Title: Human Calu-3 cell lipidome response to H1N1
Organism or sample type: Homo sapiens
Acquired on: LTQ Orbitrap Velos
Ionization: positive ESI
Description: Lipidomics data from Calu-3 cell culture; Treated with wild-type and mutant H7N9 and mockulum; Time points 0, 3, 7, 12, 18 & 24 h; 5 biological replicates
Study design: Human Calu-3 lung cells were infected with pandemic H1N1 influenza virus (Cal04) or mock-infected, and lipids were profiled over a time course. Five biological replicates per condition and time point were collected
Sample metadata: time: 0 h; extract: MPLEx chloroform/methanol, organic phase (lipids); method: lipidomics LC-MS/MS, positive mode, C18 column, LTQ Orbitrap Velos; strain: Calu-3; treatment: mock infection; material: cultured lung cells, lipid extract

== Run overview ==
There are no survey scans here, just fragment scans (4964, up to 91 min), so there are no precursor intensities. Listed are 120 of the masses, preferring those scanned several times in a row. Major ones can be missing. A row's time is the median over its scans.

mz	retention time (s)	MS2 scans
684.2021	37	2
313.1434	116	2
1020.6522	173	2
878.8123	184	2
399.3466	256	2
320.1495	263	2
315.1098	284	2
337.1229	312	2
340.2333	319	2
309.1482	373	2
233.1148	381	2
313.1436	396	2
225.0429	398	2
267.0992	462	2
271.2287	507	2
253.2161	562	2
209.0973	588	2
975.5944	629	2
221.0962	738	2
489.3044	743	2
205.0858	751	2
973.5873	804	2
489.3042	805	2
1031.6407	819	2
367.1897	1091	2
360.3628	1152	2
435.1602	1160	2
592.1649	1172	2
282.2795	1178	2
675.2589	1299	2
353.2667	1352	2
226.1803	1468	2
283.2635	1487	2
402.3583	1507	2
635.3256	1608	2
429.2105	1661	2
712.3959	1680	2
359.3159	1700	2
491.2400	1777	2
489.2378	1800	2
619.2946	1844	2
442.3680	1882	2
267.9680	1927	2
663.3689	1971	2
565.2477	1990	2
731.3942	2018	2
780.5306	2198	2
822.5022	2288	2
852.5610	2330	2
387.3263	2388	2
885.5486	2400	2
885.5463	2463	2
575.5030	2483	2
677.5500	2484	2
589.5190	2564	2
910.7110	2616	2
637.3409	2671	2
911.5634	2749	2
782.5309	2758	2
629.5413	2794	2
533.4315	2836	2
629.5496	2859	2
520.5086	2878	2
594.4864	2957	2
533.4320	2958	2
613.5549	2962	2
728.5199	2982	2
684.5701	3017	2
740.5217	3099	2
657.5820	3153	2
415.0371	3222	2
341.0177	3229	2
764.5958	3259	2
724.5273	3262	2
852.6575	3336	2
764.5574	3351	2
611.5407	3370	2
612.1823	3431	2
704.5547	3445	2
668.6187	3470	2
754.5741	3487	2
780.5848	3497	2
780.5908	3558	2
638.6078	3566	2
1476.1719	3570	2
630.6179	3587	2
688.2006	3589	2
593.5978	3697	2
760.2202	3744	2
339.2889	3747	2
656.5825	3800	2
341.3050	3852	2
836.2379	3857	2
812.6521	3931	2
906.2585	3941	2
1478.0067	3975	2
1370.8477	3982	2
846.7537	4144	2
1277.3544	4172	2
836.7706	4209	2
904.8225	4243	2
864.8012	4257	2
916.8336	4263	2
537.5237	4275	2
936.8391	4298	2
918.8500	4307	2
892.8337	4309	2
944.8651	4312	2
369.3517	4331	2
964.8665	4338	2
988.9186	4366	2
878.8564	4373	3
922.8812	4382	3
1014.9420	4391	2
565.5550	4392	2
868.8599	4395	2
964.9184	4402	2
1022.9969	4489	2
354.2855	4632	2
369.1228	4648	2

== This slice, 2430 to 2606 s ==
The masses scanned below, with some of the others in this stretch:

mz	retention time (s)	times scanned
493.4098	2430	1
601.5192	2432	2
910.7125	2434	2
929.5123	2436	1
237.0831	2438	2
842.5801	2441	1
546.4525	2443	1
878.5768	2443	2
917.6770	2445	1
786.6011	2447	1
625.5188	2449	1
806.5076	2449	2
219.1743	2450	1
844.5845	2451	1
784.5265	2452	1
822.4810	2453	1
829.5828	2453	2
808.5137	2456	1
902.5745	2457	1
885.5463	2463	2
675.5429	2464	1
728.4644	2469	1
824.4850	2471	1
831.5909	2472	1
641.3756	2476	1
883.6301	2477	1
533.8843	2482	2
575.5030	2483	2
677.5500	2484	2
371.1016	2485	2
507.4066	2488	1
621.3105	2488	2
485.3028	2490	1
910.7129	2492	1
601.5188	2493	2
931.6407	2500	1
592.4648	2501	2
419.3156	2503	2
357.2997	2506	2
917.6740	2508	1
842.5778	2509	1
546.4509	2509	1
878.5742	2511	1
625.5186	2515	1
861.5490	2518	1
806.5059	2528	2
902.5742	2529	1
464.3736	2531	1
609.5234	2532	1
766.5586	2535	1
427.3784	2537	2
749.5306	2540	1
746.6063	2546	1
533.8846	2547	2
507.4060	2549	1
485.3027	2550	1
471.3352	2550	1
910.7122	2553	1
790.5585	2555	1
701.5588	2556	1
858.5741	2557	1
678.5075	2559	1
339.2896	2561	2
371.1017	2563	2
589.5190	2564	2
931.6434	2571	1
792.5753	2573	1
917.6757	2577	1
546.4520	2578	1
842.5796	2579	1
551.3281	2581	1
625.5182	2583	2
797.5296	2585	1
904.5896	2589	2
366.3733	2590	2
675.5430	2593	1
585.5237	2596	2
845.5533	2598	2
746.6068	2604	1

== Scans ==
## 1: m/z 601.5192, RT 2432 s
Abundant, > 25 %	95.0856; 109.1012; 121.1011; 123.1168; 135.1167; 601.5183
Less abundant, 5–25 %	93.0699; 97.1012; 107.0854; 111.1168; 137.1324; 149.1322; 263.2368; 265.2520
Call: Likely formula C39H70O5 ([M+H-H2O]+, ion C39H69O4+). (p = 0.83).
Peaks:
- 601.5183: C39H69O4+ (precursor)
- 265.2520: C18H33O+
- 263.2368: C18H31O+
- 149.1322: C11H17+
- 137.1324: C10H17+
- 135.1167: C10H15+
- 123.1168: C9H15+
- 121.1011: C9H13+
- 111.1168: C8H15+
- 109.1012: C8H13+
- 107.0854: C8H11+
- 97.1012: C7H13+
- 95.0856: C7H11+
- 93.0699: C7H9+

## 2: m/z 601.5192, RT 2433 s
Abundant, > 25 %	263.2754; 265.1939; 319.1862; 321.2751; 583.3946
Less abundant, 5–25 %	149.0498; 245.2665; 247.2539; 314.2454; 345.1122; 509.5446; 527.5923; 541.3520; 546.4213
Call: Tentative composition C39H69O4+.

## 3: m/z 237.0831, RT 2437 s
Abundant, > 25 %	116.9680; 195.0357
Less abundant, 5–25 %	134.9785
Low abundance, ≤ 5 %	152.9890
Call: Likely inorganic or metal-containing ion. (p = 0.93)

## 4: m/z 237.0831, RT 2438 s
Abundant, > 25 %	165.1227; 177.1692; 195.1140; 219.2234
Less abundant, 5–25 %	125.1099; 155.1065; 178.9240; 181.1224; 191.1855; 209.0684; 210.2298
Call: Likely inorganic or metal-containing ion. A better scan would help confirm this. (p = 0.91)

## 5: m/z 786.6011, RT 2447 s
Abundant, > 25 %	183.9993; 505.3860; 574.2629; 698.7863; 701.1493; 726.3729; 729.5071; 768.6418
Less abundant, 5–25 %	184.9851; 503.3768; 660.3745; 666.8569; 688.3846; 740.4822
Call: Tentative composition C44H85NO8P+.

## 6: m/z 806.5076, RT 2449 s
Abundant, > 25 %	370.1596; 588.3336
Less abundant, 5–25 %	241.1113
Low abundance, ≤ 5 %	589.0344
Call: Likely formula C48H69N3O6 ([M+Na]+, ion C48H69N3NaO6+). (p = 0.75). Likely class: Benzene and substituted derivatives. A better scan would help confirm this.
Peaks:
- 588.3336: C36H46NO6+
- 370.1596: C28H20N+

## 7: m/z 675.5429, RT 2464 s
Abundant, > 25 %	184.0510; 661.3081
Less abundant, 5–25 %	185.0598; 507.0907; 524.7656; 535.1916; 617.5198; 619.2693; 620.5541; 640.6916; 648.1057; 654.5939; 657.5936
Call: Tentative composition C37H76N2O6P+. A better scan would help confirm this.

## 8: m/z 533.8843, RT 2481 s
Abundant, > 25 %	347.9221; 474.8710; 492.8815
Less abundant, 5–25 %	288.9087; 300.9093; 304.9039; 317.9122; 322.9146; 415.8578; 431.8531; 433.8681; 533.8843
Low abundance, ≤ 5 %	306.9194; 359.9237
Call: Likely inorganic or metal-containing ion. (p = 0.80)

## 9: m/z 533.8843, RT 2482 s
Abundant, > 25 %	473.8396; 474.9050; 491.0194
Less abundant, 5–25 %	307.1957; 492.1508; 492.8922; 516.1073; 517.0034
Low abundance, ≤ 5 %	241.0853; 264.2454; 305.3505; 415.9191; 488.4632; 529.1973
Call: Likely inorganic or metal-containing ion. A better scan would help confirm this. (p = 0.78)

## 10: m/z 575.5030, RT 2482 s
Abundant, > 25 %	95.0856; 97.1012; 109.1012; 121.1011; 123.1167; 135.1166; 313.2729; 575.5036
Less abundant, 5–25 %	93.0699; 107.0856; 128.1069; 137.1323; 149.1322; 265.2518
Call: Likely formula C37H68O5 ([M+H-H2O]+, ion C37H67O4+). (p = 0.93). Likely class: Glycerolipids.
Peaks:
- 575.5036: C37H67O4+ (precursor)
- 313.2729: C19H37O3+
- 265.2518: C18H33O+
- 149.1322: C11H17+
- 137.1323: C10H17+
- 135.1166: C10H15+
- 123.1167: C9H15+
- 121.1011: C9H13+
- 109.1012: C8H13+
- 107.0856: C8H11+
- 97.1012: C7H13+
- 95.0856: C7H11+
- 93.0699: C7H9+

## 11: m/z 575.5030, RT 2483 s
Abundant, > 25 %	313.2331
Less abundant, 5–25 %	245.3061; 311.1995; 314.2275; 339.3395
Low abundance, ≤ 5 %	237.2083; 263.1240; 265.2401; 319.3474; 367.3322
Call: The ion is C37H67O4+. A better scan would help confirm this. Some main peaks are unassigned, so the spectrum may be mixed.

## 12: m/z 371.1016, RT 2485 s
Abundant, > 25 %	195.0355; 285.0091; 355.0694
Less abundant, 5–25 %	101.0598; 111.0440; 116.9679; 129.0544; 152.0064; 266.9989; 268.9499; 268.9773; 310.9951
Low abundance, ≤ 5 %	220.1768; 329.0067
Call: Likely siloxane background ion. (p = 0.95)

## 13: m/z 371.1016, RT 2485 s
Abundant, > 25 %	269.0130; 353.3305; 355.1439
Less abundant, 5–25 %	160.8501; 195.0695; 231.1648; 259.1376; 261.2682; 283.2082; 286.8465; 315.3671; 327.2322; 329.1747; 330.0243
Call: Likely siloxane background ion. A better scan would help confirm this. (p = 0.93)

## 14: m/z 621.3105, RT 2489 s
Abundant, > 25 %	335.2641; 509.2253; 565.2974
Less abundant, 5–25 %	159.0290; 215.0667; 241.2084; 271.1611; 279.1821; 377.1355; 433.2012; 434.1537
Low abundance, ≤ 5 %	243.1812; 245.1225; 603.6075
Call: The ion is C33H51O7P2+. A better scan would help confirm this.

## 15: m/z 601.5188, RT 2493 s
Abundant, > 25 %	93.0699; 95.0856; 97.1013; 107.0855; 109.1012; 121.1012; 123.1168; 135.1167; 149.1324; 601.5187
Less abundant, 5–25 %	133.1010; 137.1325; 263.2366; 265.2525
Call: Likely formula C39H70O5 ([M+H-H2O]+, ion C39H69O4+). (p = 0.84).
Peaks:
- 601.5187: C39H69O4+ (precursor)
- 265.2525: C18H33O+
- 263.2366: C18H31O+
- 149.1324: C11H17+
- 137.1325: C10H17+
- 135.1167: C10H15+
- 133.1010: C10H13+
- 123.1168: C9H15+
- 121.1012: C9H13+
- 109.1012: C8H13+
- 107.0855: C8H11+
- 97.1013: C7H13+
- 95.0856: C7H11+
- 93.0699: C7H9+

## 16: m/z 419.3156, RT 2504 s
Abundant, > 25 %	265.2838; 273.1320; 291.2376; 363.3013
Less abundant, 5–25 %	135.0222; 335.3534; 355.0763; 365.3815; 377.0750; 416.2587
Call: The ion is C26H43O4+. A better scan would help confirm this.

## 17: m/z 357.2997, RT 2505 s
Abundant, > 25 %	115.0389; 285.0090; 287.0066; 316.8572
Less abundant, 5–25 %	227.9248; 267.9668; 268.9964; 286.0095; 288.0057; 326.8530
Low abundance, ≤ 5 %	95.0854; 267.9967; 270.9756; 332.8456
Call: Tentative composition C21H41O4+. Some main peaks are unassigned, so the spectrum may be mixed.

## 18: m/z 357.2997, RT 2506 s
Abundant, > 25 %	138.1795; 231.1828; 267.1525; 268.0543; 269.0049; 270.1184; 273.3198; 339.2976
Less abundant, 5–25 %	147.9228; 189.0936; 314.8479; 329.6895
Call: Tentative composition C21H41O4+. A better scan would help confirm this.

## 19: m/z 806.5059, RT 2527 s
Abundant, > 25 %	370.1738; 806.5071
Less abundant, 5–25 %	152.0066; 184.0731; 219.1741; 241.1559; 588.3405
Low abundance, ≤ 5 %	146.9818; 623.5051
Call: Tentatively CC(C)Cc1cc(Cn2c(=O)n(Cc3cc(CC(C)C)c(O)c(C(C)(C)C)c3)c(=O)n(Cc3cc(CC(C)C)c(O)c(C(C)(C)C)c3)c2=O)cc(C(C)(C)C)c1O or a related isomer (C48H69N3O6, [M+Na]+). (p = 0.51). Likely class: Benzene and substituted derivatives.
Peaks:
- 806.5071: C48H69N3NaO6+ (precursor)
- 370.1738: C18H25N3NaO4+
- 241.1559: C15H22NaO+
- 219.1741: C15H23O+
- 152.0066: C3H3N3NaO3+

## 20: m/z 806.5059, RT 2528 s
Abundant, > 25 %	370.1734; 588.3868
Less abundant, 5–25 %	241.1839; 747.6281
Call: Likely formula C48H69N3O6 ([M+Na]+, ion C48H69N3NaO6+). (p = 0.75). Likely class: Benzene and substituted derivatives. A better scan would help confirm this.
Peaks:
- 588.3868: C35H53N2NaO4+•
- 370.1734: C18H25N3NaO4+

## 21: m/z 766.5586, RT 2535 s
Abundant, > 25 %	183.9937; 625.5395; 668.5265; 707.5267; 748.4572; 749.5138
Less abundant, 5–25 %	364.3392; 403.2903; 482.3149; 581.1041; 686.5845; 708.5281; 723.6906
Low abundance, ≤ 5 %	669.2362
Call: Tentative composition C40H81NO10P+. Another ion of the same compound would help confirm this.

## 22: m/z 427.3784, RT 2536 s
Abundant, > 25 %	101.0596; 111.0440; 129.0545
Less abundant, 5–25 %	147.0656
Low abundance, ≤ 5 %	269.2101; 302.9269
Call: Likely formula C26H50O4 ([M+H]+, ion C26H51O4+). (p = 0.99). Likely class: Fatty Acyls.
Peaks:
- 147.0656: C6H11O4+
- 129.0545: C6H9O3+
- 111.0440: C6H7O2+
- 101.0596: C5H9O2+
Structure candidates for C26H50O4 [M+H]+, most likely first:
- bis(8-methylnonyl) hexanedioate, CC(C)CCCCCCCOC(=O)CCCCC(=O)OCCCCCCCC(C)C: 21%
- didecyl hexanedioate, CCCCCCCCCCOC(=O)CCCCC(=O)OCCCCCCCCCC: 8%
- bis(5-methyl-2-propan-2-ylhexyl) hexanedioate, CC(C)CCC(COC(=O)CCCCC(=O)OCC(CCC(C)C)C(C)C)C(C)C: 3%
- something else: 68%

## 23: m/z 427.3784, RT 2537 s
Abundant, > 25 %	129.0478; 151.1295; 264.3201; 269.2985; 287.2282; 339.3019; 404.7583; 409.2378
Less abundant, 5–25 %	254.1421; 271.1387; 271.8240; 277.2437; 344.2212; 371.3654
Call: The ion is C26H51O4+. A better scan would help confirm this.

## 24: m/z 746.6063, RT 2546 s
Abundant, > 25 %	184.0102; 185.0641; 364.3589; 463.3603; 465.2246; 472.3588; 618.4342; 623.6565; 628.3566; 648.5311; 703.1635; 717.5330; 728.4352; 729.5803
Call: Tentative composition C42H85NO7P+.

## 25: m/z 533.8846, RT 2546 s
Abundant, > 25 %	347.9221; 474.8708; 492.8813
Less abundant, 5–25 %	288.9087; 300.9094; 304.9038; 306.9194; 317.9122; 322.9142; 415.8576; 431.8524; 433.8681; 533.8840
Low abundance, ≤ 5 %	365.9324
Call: Likely inorganic or metal-containing ion. (p = 0.80)

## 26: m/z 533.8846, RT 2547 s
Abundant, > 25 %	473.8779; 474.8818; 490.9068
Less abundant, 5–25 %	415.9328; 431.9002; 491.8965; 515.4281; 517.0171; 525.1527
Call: Likely inorganic or metal-containing ion. (p = 0.65)

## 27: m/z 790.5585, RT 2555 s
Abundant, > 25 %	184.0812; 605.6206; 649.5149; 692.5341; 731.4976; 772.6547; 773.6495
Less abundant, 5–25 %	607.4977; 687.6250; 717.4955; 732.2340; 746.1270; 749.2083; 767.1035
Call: Tentative composition C42H81NO10P+. A better scan would help confirm this.

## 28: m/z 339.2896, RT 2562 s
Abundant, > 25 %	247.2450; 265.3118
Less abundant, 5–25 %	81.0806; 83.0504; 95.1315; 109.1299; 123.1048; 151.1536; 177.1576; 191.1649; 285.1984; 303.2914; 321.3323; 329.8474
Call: The ion is C21H39O3+. A better scan would help confirm this. Some main peaks are unassigned, so the spectrum may be mixed.

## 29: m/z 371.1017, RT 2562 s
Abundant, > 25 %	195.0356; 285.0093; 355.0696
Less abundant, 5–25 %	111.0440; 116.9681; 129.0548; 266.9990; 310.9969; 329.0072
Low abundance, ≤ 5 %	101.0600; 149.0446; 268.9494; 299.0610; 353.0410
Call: Likely siloxane background ion. (p = 0.95)

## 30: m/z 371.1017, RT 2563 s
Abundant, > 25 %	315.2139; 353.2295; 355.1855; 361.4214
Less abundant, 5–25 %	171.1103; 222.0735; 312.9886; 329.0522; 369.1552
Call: Likely siloxane background ion. A better scan would help confirm this. (p = 0.93)

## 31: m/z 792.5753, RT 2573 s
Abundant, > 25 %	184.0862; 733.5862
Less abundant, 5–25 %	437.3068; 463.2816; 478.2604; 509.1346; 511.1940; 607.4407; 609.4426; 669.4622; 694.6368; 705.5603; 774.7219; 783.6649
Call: Tentative composition C42H83NO10P+.

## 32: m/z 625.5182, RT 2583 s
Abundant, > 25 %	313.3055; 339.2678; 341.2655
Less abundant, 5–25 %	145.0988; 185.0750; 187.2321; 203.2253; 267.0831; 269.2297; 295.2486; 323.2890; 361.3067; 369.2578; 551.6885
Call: Tentative composition C41H69O4+. A better scan would help confirm this.

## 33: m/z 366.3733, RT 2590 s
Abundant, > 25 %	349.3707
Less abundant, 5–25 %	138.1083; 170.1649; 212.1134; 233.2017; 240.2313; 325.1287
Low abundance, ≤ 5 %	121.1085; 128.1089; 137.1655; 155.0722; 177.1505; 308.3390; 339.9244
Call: Tentative composition C24H48NO+. (p = 0.78).
Peaks:
- 240.2313: C15H30NO+

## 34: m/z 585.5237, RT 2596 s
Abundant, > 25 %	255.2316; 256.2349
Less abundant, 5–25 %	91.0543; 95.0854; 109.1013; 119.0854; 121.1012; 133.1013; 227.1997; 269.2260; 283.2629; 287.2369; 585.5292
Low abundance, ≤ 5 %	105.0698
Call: Tentative composition C39H69O3+. A better scan would help confirm this. (p = 0.72).
Peaks:
- 585.5292: C39H69O3+ (precursor)
- 287.2369: C20H31O+
- 283.2629: C18H35O2+
- 269.2260: C20H29+
- 255.2316: C16H31O2+
- 227.1997: C14H27O2+
- 133.1013: C10H13+
- 121.1012: C9H13+
- 119.0854: C9H11+
- 109.1013: C8H13+
- 105.0698: C8H9+
- 95.0854: C7H11+
- 91.0543: C7H7+
Structure candidates for C39H68O3 [M+H]+, most likely first:
- nonadecanoyl (5Z,8Z,11Z,14Z)-icosa-5,8,11,14-tetraenoate, CCCCCC=CCC=CCC=CCC=CCCCC(=O)OC(=O)CCCCCCCCCCCCCCCCCC: 15%
- something else: 85%

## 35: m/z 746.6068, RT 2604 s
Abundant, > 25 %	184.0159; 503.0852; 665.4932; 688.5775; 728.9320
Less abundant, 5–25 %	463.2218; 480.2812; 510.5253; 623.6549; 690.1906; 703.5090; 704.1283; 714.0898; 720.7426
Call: Tentative composition C42H85NO7P+.

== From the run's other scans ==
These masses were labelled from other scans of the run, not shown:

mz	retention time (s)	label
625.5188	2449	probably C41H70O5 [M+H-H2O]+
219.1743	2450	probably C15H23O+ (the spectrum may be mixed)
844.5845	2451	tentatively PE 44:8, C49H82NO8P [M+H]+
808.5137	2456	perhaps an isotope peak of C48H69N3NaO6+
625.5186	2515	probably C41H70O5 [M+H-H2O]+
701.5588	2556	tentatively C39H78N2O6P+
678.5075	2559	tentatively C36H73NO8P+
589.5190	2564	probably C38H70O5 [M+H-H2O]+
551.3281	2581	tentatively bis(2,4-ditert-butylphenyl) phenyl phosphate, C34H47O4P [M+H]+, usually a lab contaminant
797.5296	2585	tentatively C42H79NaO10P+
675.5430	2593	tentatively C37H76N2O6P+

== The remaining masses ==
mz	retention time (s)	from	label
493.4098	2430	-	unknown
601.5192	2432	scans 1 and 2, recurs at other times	probably C39H70O5 [M+H-H2O]+ (perhaps background, or a peak's tail)
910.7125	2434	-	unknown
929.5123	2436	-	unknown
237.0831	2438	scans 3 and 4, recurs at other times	probably an inorganic or metal-containing ion (perhaps background, or a peak's tail)
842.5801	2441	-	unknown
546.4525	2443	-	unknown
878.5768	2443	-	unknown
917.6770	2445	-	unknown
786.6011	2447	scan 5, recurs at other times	tentatively C44H85NO8P+ (perhaps background, or a peak's tail)
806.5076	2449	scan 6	probably C48H69N3O6 [M+Na]+
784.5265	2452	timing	probably [M+H]+ of the molecule that gives 806.5076 (C48H69N3O6)
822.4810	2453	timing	probably [M+K]+ of the molecule that gives 806.5076 (C48H69N3O6)
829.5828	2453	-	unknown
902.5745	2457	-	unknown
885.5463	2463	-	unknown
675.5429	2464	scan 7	tentatively C37H76N2O6P+
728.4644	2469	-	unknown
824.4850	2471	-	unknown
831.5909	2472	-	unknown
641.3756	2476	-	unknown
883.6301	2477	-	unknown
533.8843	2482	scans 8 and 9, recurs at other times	probably an inorganic or metal-containing ion (perhaps background, or a peak's tail)
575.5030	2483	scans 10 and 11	probably C37H68O5 [M+H-H2O]+
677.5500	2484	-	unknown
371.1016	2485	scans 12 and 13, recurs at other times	probably a siloxane background ion (perhaps background, or a peak's tail)
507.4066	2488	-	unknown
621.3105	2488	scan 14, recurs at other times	probably C33H51O7P2+ (perhaps background, or a peak's tail)
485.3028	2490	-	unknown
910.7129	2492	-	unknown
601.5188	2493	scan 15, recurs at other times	probably C39H70O5 [M+H-H2O]+ (perhaps background, or a peak's tail)
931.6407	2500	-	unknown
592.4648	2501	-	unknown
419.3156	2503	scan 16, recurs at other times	probably C26H43O4+ (perhaps background, or a peak's tail)
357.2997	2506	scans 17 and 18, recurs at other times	tentatively C21H41O4+ (the spectrum may be mixed) (perhaps background, or a peak's tail)
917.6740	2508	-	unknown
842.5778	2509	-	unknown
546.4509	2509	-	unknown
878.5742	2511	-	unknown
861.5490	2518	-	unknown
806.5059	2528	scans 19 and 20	tentatively CC(C)Cc1cc(Cn2c(=O)n(Cc3cc(CC(C)C)c(O)c(C(C)(C)C)c3)c(=O)n(Cc3cc(CC(C)C)c(O)c(C(C)(C)C)c3)c2=O)cc(C(C)(C)C)c1O or an isomer, C48H69N3O6 [M+Na]+, usually a lab contaminant
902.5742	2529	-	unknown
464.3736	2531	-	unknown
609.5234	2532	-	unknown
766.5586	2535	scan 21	tentatively C40H81NO10P+
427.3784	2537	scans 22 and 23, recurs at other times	probably C26H50O4 [M+H]+ (perhaps background, or a peak's tail)
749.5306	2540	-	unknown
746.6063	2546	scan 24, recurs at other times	tentatively C42H85NO7P+ (perhaps background, or a peak's tail)
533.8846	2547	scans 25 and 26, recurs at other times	probably an inorganic or metal-containing ion (perhaps background, or a peak's tail)
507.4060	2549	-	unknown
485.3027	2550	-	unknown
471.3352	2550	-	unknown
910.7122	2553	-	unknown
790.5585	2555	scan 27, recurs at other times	tentatively C42H81NO10P+ (perhaps background, or a peak's tail)
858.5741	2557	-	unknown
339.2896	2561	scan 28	probably C21H39O3+ (the spectrum may be mixed)
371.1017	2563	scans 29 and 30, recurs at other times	probably a siloxane background ion (perhaps background, or a peak's tail)
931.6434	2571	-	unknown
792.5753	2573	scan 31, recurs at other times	tentatively C42H83NO10P+ (perhaps background, or a peak's tail)
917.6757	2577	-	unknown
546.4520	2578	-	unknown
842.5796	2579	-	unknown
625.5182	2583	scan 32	tentatively C41H69O4+
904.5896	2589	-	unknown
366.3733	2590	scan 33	tentatively C24H48NO+
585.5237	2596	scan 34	tentatively C39H69O3+
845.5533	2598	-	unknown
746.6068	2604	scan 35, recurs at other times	tentatively C42H85NO7P+ (perhaps background, or a peak's tail)

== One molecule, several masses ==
- At 2449 s, 3 masses probably come from one molecule, C48H69N3O6: 806.5076 [M+Na]+, 784.5265 [M+H]+ and 822.4810 [M+K]+.